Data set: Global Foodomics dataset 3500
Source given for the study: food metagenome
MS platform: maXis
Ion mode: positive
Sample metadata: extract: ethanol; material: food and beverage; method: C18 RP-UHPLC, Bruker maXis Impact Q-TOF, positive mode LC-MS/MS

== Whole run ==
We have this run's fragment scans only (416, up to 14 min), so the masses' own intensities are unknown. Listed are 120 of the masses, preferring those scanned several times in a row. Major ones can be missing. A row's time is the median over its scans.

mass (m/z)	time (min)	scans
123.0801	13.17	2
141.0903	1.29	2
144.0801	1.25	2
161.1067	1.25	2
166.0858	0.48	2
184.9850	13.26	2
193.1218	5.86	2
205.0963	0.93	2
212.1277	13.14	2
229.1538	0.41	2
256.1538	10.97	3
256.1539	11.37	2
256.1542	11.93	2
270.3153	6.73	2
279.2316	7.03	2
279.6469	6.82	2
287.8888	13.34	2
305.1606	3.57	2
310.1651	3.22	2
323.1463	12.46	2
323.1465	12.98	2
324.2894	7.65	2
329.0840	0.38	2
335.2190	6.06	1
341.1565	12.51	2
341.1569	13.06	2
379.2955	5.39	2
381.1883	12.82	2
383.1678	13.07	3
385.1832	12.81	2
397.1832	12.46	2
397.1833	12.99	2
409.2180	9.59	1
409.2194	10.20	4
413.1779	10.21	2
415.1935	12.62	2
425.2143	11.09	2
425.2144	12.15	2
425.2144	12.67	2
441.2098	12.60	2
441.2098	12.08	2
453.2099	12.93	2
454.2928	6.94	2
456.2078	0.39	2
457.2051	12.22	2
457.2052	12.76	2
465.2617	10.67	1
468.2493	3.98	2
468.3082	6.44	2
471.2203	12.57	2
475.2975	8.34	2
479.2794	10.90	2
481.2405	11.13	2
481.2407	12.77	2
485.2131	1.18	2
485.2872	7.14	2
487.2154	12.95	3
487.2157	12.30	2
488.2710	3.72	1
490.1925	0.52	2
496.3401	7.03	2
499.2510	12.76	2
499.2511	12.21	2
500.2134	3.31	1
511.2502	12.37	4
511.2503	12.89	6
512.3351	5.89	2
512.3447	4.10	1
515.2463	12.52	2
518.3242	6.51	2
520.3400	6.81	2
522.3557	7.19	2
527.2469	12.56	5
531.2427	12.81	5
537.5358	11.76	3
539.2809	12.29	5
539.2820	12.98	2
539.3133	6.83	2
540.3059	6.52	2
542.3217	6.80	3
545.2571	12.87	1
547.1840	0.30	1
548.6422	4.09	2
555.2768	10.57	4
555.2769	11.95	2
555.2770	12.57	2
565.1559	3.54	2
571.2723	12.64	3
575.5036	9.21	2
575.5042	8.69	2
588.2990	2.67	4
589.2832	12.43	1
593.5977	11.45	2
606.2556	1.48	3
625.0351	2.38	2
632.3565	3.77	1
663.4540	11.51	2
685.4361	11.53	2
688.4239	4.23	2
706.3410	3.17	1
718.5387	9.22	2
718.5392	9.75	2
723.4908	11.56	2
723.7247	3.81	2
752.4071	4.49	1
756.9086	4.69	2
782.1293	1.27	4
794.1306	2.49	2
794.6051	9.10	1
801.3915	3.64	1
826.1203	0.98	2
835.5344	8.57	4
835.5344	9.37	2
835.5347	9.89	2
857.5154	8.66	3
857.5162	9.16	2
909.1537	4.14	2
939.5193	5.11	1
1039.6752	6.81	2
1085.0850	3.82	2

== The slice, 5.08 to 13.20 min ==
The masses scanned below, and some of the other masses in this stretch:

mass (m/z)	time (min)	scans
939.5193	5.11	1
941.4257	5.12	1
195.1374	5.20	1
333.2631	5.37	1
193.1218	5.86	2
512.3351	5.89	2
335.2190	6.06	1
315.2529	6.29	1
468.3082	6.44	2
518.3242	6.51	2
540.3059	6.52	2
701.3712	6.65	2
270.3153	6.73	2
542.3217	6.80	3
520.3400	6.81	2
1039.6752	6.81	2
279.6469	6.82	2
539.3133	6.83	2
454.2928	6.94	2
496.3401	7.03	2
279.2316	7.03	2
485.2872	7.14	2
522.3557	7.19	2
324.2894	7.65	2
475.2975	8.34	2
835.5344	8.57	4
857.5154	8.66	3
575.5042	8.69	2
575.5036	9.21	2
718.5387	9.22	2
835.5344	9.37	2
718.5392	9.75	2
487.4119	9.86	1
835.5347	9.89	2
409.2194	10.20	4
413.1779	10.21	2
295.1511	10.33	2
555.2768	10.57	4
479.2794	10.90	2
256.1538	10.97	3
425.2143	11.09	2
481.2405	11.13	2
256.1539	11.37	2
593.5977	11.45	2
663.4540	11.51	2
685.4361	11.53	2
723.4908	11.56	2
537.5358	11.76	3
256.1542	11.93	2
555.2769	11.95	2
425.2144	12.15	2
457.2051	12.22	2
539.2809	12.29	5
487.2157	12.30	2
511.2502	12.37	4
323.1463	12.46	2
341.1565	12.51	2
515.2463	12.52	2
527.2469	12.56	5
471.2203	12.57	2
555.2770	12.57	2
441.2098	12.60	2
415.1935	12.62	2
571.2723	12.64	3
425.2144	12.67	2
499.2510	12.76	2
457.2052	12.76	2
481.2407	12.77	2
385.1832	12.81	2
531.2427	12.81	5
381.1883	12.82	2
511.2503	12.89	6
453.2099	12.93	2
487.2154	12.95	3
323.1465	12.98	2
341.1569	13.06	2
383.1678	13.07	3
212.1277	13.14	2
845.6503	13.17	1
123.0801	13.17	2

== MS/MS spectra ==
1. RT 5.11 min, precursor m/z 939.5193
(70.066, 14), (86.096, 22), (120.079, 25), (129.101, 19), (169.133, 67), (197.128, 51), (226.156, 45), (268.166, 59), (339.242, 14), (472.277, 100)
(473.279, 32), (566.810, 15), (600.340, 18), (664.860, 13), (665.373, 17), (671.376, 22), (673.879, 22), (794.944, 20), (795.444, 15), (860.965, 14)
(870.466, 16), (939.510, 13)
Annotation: Fragments with one fitting formula: 169.133 C9H17N2O+, 86.096 C5H12N+, 70.066 C4H8N+. Possible markers: 86.096 (leucine or isoleucine immonium).

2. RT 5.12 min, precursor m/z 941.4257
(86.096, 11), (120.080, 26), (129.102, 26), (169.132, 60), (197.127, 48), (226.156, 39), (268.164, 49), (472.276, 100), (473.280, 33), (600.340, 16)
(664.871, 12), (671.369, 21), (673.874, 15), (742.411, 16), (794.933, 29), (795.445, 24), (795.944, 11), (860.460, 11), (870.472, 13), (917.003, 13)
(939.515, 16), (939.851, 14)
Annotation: Fragments with one fitting formula: 129.102 C6H13N2O+, 86.096 C5H12N+.

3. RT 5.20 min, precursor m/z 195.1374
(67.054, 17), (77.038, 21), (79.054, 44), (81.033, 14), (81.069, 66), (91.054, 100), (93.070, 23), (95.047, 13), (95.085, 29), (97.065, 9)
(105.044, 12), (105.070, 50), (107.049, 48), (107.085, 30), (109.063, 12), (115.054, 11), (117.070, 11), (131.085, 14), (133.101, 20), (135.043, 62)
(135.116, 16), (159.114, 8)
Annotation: The ion is C12H19O2+.
Peaks: m/z 67.054 C5H7+; m/z 77.038 C6H5+; m/z 79.054 C6H7+; m/z 81.033 C5H5O+; m/z 81.069 C6H9+; m/z 91.054 C7H7+; m/z 93.070 C7H9+; m/z 95.085 C7H11+; m/z 97.065 C6H9O+ loss of C6H10O; m/z 105.070 C8H9+ loss of C4H10O2; m/z 107.049 C7H7O+ loss of C5H12O; m/z 107.085 C8H11+ loss of C4H8O2; m/z 115.054 C9H7+; m/z 117.070 C9H9+; m/z 131.085 C10H11+; m/z 133.101 C10H13+ loss of C2H6O2; m/z 135.116 C10H15+ loss of C2H4O2

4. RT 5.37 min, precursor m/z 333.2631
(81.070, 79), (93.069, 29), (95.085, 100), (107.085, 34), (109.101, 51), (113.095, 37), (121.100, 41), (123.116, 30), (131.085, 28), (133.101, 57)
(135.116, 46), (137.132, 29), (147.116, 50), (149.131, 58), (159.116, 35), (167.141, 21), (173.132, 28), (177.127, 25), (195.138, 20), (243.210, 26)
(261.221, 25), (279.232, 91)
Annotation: C18H37O5+; most likely C18H36O5 as [M+H]+. No structure assigned. Class: Fatty Acyls.
Peaks: m/z 81.070 C6H9+; m/z 93.069 C7H9+; m/z 95.085 C7H11+; m/z 107.085 C8H11+; m/z 109.101 C8H13+; m/z 113.095 C7H13O+; m/z 121.100 C9H13+; m/z 123.116 C9H15+; m/z 131.085 C10H11+; m/z 133.101 C10H13+; m/z 135.116 C10H15+; m/z 137.132 C10H17+; m/z 147.116 C11H15+; m/z 149.131 C11H17+; m/z 159.116 C12H15+; m/z 167.141 C11H19O+; m/z 173.132 C13H17+; m/z 177.127 C12H17O+; m/z 243.210 C18H27+; m/z 261.221 C18H29O+; m/z 279.232 C18H31O2+ loss of 3 H2O
Ranked candidates for C18H36O5 [M+H]+: CCCCCC(O)C(O)CC(O)CCCCCCCCC(=O)O (in silico): 0.05; 9,10,13-trihydroxystearic acid, CCCCCC(O)CCC(O)C(O)CCCCCCCC(=O)O: 0.04; 9,12,13-trihydroxyoctadecanoic acid, CCCCCC(O)C(O)CCC(O)CCCCCCCC(=O)O (in silico): 0.03; something else: 0.88

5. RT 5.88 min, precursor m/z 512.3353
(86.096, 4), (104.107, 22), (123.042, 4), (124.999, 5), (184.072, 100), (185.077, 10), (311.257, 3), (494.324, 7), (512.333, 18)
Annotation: Tentatively the lipid LPC 16:0;O (C24H50NO8P, [M+H]+).
Peaks: m/z 104.107 C5H14NO+; m/z 124.999 C2H6O4P+; m/z 184.072 C5H15NO4P+; m/z 494.324 C24H49NO7P+ loss of H2O; m/z 512.333 C24H51NO8P+ precursor

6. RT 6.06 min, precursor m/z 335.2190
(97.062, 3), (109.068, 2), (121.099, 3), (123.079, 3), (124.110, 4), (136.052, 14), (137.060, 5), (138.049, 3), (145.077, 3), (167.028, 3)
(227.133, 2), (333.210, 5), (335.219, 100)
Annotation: Ion formula probably C20H31O4+. This scan alone may not settle the call.

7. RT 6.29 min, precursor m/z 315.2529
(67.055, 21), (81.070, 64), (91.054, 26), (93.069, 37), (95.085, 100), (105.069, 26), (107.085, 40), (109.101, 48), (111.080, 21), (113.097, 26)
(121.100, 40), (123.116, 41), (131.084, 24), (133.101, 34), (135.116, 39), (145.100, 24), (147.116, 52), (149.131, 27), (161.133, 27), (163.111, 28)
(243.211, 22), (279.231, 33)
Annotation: C18H35O4+; most likely C18H34O4 as [M+H]+. No structure assigned.
Peaks: m/z 67.055 C5H7+; m/z 81.070 C6H9+; m/z 91.054 C7H7+; m/z 93.069 C7H9+; m/z 95.085 C7H11+; m/z 105.069 C8H9+; m/z 107.085 C8H11+; m/z 109.101 C8H13+; m/z 111.080 C7H11O+; m/z 113.097 C7H13O+; m/z 121.100 C9H13+; m/z 123.116 C9H15+; m/z 131.084 C10H11+; m/z 133.101 C10H13+; m/z 135.116 C10H15+; m/z 145.100 C11H13+; m/z 147.116 C11H15+; m/z 149.131 C11H17+; m/z 161.133 C12H17+; m/z 163.111 C11H15O+; m/z 243.211 C18H27+; m/z 279.231 C18H31O2+ loss of 2 H2O
Ranked candidates for C18H34O4 [M+H]+: 18-hydroxy-(9,10)-epoxy-octadecanoate, O=C(O)CCCCCCCC1OC1CCCCCCCCO: 0.11; something else: 0.89

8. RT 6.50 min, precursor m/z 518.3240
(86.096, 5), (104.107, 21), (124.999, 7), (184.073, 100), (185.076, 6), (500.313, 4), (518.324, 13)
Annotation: Lipid: LPC 18:3 (C26H48NO7P, [M+H]+). The chain is known only by its carbons and double bonds.
Peaks: m/z 86.096 C5H12N+; m/z 104.107 C5H14NO+; m/z 124.999 C2H6O4P+; m/z 184.073 C5H15NO4P+; m/z 500.313 C26H47NO6P+ loss of H2O; m/z 518.324 C26H49NO7P+ precursor

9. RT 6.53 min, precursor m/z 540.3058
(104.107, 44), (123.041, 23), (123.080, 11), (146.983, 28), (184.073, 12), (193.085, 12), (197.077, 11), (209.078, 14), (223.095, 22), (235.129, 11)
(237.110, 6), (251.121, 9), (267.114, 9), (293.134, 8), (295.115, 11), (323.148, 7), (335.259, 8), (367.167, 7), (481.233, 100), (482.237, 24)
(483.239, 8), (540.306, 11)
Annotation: Elutes with scan 8, and the two masses fit one molecule, C26H48NO7P, as [M+H]+ there and [M+Na]+ here. Tentatively the lipid LPC 18:3 (C26H48NO7P, [M+Na]+).
Peaks: m/z 104.107 C5H14NO+; m/z 123.080 C8H11O+; m/z 146.983 C4H4O4P+; m/z 193.085 C11H13O3+; m/z 197.077 C8H14NaO4+; m/z 235.129 C12H20NaO3+; m/z 481.233 C23H39NaO7P+ loss of C3H9N; m/z 540.306 C26H48NNaO7P+ precursor

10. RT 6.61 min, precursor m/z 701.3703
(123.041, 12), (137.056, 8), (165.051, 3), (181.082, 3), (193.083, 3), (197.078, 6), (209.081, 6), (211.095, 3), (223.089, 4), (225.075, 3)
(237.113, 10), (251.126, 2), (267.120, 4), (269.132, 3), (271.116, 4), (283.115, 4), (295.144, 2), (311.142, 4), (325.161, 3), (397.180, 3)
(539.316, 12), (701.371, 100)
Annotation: Ion formula probably C33H58NaO14+. This scan alone may not settle the call.
Peaks: m/z 137.056 C6H10NaO2+; m/z 165.051 C7H10NaO3+; m/z 181.082 C8H14NaO3+; m/z 193.083 C9H14NaO3+; m/z 197.078 C8H14NaO4+; m/z 211.095 C11H15O4+; m/z 225.075 C11H13O5+; m/z 269.132 C21H17+; m/z 271.116 C13H19O6+; m/z 311.142 C23H19O+; m/z 397.180 C18H30NaO8+; m/z 539.316 C27H48NaO9+; m/z 701.371 C33H58NaO14+ precursor

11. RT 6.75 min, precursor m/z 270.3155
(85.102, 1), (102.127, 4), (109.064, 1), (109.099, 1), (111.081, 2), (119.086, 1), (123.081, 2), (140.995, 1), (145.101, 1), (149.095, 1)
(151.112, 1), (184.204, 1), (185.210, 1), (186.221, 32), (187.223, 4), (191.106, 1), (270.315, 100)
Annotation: The ion is C18H40N+. This scan alone may not settle the call.
Peaks: m/z 85.102 C6H13+; m/z 102.127 C6H16N+; m/z 184.204 C12H26N+ loss of C6H14; m/z 186.221 C12H28N+ loss of C6H12; m/z 270.315 C18H40N+ precursor

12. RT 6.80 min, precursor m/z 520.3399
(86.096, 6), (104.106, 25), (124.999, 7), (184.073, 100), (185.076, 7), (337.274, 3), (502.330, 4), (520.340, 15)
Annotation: Fragments are those of a lysophosphatidylcholine. Mass fits LPC 18:2, C26H50NO7P, as [M+H]+.
Peaks: m/z 86.096 C5H12N+; m/z 104.106 C5H14NO+; m/z 124.999 C2H6O4P+; m/z 184.073 C5H15NO4P+; m/z 502.330 C26H49NO6P+ loss of H2O; m/z 520.340 C26H51NO7P+ precursor

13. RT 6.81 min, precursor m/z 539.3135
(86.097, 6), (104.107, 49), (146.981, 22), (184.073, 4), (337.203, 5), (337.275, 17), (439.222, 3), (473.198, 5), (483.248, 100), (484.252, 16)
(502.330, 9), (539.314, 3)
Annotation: Precursor loses C4H8 to 483.248. Fragments with one fitting formula: 104.107 C5H14NO+, 86.097 C5H12N+. Possible markers: 104.107 (choline).

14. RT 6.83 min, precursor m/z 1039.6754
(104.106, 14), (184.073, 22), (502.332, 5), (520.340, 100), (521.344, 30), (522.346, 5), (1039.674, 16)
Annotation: Elutes with scan 12, and together they fit one molecule, C26H50NO7P, as [M+H]+ there and [2M+H]+ here. The ion is then C52H101N2O14P2+.

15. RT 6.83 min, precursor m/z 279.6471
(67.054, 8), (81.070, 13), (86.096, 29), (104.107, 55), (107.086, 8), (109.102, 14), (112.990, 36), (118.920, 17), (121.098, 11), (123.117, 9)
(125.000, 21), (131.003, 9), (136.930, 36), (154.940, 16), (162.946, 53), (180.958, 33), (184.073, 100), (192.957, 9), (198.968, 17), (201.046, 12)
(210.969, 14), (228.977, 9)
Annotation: Likely inorganic or metal-containing ion. This scan alone may not settle the call.

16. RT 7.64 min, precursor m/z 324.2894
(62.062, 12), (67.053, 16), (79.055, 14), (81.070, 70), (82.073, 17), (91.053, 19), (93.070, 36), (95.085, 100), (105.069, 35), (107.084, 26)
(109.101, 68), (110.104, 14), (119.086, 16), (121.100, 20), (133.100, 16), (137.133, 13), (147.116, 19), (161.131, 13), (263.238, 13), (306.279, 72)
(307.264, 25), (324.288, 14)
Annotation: The ion is C20H38NO2+.
Peaks: m/z 67.053 C5H7+; m/z 79.055 C6H7+; m/z 81.070 C6H9+; m/z 91.053 C7H7+; m/z 93.070 C7H9+; m/z 95.085 C7H11+; m/z 105.069 C8H9+; m/z 109.101 C8H13+; m/z 119.086 C9H11+; m/z 121.100 C9H13+; m/z 133.100 C10H13+; m/z 137.133 C10H17+; m/z 147.116 C11H15+; m/z 161.131 C12H17+; m/z 263.238 C18H31O+ loss of C2H7NO; m/z 306.279 C20H36NO+ loss of H2O; m/z 324.288 C20H38NO2+ precursor

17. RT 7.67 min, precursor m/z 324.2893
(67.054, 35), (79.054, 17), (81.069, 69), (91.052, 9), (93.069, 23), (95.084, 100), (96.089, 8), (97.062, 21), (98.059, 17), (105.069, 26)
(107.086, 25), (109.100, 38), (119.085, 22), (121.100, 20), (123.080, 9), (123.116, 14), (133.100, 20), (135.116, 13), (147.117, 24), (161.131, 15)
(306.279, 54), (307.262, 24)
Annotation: C20H38NO2+; most likely C20H37NO2 as [M+H]+. No structure assigned.
Peaks: m/z 67.054 C5H7+; m/z 79.054 C6H7+; m/z 81.069 C6H9+; m/z 93.069 C7H9+; m/z 95.084 C7H11+; m/z 98.059 C5H8NO+; m/z 105.069 C8H9+; m/z 107.086 C8H11+; m/z 109.100 C8H13+; m/z 119.085 C9H11+; m/z 121.100 C9H13+; m/z 123.080 C8H11O+; m/z 123.116 C9H15+; m/z 133.100 C10H13+; m/z 135.116 C10H15+; m/z 147.117 C11H15+; m/z 161.131 C12H17+; m/z 306.279 C20H36NO+ loss of H2O; m/z 307.262 C20H35O2+ loss of NH3

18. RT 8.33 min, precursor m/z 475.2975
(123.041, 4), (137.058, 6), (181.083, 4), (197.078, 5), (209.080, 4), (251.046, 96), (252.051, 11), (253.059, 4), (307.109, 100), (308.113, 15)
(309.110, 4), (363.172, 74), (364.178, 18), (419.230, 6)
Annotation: C28H44O4P+; most likely C28H43O4P as [M+H]+. No structure assigned. Class: Organic phosphoric acids and derivatives.
Peaks: m/z 251.046 C12H12O4P+; m/z 307.109 C16H20O4P+; m/z 363.172 C20H28O4P+

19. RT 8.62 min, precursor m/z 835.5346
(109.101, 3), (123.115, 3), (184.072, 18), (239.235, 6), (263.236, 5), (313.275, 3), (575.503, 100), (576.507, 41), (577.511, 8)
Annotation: Tentatively the lipid PI 34:2 (C43H79O13P, [M+H]+).
Peaks: m/z 239.235 C16H31O+; m/z 263.236 C18H31O+; m/z 575.503 C37H67O4+

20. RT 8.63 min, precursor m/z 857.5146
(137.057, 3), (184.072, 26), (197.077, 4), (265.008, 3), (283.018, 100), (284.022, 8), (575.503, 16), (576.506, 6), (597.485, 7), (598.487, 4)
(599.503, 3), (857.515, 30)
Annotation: Lipid PI 34:2 (C43H79O13P, [M+Na]+); chains and positions are not fixed.
Peaks: m/z 283.018 C6H13NaO9P+; m/z 575.503 C37H67O4+; m/z 857.515 C43H79NaO13P+ precursor

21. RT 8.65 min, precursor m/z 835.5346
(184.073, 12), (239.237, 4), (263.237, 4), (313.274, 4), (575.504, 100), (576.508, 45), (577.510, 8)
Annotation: Tentatively the lipid PI 34:2 (C43H79O13P, [M+H]+).
Peaks: m/z 239.237 C16H31O+; m/z 263.237 C18H31O+; m/z 313.274 C19H37O3+; m/z 575.504 C37H67O4+

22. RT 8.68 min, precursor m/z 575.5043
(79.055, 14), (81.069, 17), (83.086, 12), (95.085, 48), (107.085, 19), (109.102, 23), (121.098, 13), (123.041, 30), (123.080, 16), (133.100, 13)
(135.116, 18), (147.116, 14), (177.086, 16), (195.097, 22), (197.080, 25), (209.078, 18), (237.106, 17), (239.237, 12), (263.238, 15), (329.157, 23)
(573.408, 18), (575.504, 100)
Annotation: The ion is C37H67O4+. This scan alone may not settle the call.
Peaks: m/z 79.055 C6H7+; m/z 81.069 C6H9+; m/z 83.086 C6H11+; m/z 95.085 C7H11+; m/z 107.085 C8H11+; m/z 109.102 C8H13+; m/z 123.080 C8H11O+; m/z 133.100 C10H13+; m/z 135.116 C10H15+; m/z 147.116 C11H15+; m/z 197.080 C10H13O4+; m/z 239.237 C16H31O+; m/z 263.238 C18H31O+; m/z 575.504 C37H67O4+ precursor

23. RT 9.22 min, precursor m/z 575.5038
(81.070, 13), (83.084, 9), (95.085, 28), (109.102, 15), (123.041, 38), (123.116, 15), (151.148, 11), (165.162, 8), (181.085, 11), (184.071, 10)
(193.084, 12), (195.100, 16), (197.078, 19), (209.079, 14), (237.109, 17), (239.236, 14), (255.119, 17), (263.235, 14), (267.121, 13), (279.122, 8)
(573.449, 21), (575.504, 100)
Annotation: Ion formula probably C37H67O4+. This scan alone may not settle the call.

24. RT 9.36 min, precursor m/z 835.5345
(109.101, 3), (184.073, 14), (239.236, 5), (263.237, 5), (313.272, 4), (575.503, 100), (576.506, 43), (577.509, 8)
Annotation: Tentatively the lipid PI 34:2 (C43H79O13P, [M+H]+).
Peaks: m/z 239.236 C16H31O+; m/z 263.237 C18H31O+; m/z 575.503 C37H67O4+

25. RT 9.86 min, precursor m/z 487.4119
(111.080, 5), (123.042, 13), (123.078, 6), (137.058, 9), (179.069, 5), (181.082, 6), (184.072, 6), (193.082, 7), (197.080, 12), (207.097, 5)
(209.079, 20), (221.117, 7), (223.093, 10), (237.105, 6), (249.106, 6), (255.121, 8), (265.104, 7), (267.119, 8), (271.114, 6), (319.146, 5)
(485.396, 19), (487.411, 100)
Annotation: Fragments with one fitting formula: 111.080 C7H11O+.

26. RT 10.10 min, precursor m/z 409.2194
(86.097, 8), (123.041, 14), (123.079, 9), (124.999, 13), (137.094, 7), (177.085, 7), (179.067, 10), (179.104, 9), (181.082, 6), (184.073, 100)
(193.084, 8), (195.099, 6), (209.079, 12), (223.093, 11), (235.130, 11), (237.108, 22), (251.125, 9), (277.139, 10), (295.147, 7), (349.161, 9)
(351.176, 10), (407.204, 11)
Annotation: Fragments with one fitting formula: 86.097 C5H12N+.

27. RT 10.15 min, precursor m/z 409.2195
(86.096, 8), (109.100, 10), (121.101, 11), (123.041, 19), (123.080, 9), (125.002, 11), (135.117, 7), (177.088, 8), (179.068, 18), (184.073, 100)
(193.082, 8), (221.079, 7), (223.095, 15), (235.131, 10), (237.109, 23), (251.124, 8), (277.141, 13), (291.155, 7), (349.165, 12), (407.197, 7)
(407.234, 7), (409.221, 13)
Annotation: Fragments with one fitting formula: 135.117 C10H15+, 121.101 C9H13+, 86.096 C5H12N+.

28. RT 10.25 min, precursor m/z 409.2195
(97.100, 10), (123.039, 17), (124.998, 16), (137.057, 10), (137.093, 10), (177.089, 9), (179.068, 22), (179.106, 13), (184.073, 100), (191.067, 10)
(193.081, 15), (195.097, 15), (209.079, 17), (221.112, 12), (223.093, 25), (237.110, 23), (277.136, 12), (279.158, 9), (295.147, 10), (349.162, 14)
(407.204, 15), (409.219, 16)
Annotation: Fragments with one fitting formula: 97.100 C7H13+.

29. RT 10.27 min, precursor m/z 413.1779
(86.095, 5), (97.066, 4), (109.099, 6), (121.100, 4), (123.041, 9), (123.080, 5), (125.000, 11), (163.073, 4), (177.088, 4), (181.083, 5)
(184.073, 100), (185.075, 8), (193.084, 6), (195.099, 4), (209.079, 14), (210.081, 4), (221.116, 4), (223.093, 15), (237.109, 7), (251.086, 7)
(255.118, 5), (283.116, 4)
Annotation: Formula candidates: C18H30NaO9+ 0.17.

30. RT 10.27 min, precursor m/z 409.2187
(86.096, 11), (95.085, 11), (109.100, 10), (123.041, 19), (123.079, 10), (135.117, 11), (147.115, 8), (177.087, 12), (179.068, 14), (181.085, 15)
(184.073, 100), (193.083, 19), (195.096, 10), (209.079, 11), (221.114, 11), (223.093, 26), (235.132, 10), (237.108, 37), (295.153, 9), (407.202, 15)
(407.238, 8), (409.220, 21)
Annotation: Fragments with one fitting formula: 135.117 C10H15+, 95.085 C7H11+, 86.096 C5H12N+.

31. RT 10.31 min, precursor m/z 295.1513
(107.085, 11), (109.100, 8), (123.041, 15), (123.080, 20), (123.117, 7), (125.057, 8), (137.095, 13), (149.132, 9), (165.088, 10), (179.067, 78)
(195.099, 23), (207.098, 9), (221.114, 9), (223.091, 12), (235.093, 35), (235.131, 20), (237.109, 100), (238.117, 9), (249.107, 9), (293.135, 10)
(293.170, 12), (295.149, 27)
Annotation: Ion formula probably C12H19N6O3+. The call may need more than this one scan.
Peaks: m/z 107.085 C8H11+; m/z 109.100 C8H13+; m/z 123.080 C8H11O+; m/z 165.088 C6H9N6+; m/z 179.067 C6H7N6O+; m/z 195.099 C7H11N6O+; m/z 207.098 C8H11N6O+ loss of C4H8O2; m/z 221.114 C9H13N6O+ loss of C3H6O2; m/z 235.093 C9H11N6O2+ loss of C3H8O; m/z 238.117 C11H16N3O3+ loss of CH3N3; m/z 295.149 C12H19N6O3+ precursor
Ranked candidates for C12H18N6O3 [M+H]+: Puromycin aminonucleoside, CN(C)c1ncnc2c1ncn2C1OC(CO)C(N)C1O: 0.44; CN(C)c1ncnc2c1ncn2C1OC(CO)C(O)C1N: 0.03; something else: 0.53

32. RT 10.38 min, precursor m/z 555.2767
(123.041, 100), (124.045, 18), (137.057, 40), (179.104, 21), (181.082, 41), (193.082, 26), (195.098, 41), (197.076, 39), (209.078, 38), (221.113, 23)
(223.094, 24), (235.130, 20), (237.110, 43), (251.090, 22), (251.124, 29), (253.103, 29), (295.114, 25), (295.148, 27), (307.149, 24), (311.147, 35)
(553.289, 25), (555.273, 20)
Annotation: Formula candidates: C26H44NaO11+ 0.11.

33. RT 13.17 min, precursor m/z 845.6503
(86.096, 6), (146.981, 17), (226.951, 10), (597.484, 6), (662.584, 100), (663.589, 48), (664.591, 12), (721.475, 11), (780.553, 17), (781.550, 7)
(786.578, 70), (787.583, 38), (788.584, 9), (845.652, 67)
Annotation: Likely the lipid SM 43:4;O2 (C48H91N2O6P, [M+Na]+).
Peaks: m/z 86.096 C5H12N+; m/z 786.578 C45H82NNaO6P+ loss of C3H9N; m/z 787.583 C45H83NNaO6P+•; m/z 845.652 C48H91N2NaO6P+ precursor

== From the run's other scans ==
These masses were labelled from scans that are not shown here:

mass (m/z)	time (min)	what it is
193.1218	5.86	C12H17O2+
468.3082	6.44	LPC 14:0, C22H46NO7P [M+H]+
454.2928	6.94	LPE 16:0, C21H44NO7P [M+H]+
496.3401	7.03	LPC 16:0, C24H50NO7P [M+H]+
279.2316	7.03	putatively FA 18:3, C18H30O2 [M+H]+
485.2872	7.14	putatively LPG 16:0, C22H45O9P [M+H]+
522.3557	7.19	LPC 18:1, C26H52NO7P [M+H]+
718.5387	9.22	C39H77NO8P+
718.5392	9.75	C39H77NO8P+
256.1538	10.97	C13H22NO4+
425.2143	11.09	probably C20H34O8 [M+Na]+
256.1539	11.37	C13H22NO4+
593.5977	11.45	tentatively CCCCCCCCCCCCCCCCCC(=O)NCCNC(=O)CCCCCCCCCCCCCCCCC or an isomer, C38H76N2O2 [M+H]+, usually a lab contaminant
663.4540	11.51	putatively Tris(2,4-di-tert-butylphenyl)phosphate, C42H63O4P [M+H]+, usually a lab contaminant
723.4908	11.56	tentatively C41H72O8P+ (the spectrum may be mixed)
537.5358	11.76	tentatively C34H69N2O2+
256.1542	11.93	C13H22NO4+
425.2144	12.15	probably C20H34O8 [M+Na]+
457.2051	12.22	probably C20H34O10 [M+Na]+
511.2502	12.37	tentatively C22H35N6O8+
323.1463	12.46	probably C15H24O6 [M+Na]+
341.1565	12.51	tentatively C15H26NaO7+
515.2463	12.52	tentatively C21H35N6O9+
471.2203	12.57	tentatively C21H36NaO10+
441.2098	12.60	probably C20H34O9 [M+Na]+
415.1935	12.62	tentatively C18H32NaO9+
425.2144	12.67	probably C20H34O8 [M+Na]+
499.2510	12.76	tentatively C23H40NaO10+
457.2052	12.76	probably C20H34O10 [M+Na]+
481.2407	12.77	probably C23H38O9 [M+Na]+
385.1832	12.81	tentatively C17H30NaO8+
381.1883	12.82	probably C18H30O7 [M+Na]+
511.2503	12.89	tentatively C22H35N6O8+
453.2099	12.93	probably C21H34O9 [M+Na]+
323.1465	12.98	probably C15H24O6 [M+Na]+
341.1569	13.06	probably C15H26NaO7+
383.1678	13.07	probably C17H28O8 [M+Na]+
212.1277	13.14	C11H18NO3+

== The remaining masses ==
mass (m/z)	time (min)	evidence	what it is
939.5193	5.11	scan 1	no label
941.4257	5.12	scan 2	no label
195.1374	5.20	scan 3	C12H19O2+
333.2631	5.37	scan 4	probably C18H36O5 [M+H]+
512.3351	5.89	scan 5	tentatively LPC 16:0;O, C24H50NO8P [M+H]+
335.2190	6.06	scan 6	tentatively C20H31O4+
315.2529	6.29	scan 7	probably C18H34O4 [M+H]+
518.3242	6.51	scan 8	LPC 18:3, C26H48NO7P [M+H]+
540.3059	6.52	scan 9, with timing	probably [M+Na]+ of the molecule that gives 518.3242 (LPC 18:3)
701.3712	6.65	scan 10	tentatively C33H58NaO14+
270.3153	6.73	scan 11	probably C18H40N+
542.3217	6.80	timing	probably [M+Na]+ of the molecule that gives 520.3400 (LPC 18:2)
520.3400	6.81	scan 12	LPC 18:2, C26H50NO7P [M+H]+
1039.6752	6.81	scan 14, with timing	probably [2M+H]+ of the molecule that gives 520.3400 (LPC 18:2)
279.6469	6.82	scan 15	probably an inorganic or metal-containing ion
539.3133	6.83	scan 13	no label
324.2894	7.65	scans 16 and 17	probably C20H37NO2 [M+H]+
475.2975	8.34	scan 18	probably C28H43O4P [M+H]+
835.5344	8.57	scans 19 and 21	tentatively PI 34:2, C43H79O13P [M+H]+
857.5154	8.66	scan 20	PI 34:2, C43H79O13P [M+Na]+
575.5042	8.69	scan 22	probably C37H67O4+
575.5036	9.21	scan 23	tentatively C37H67O4+
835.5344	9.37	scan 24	tentatively PI 34:2, C43H79O13P [M+H]+
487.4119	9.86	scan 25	no label
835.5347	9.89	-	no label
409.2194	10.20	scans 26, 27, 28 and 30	no label
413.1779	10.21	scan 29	no label
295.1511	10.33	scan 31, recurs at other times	tentatively C12H19N6O3+ (perhaps background, or a peak's tail)
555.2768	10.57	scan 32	no label
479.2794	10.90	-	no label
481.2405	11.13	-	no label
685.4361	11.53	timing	probably [M+Na]+ of the molecule that gives 663.4540 (putatively Tris(2,4-di-tert-butylphenyl)phosphate), usually a lab contaminant
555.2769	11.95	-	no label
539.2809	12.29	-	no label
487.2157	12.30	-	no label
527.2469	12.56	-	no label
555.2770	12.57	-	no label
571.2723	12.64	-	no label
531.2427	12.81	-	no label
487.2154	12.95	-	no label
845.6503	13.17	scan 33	likely SM 43:4;O2, C48H91N2O6P [M+Na]+
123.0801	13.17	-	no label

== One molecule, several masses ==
- At 6.51 min, 2 masses probably come from one molecule, LPC 18:3 (C26H48NO7P): 518.3242 [M+H]+ and 540.3059 [M+Na]+.
- At 6.81 min, 3 masses probably come from one molecule, LPC 18:2 (C26H50NO7P): 520.3400 [M+H]+, 542.3217 [M+Na]+ and 1039.6752 [2M+H]+.
- At 11.51 min, 2 masses probably come from one molecule, putatively Tris(2,4-di-tert-butylphenyl)phosphate (C42H63O4P), usually a lab contaminant: 663.4540 [M+H]+ and 685.4361 [M+Na]+.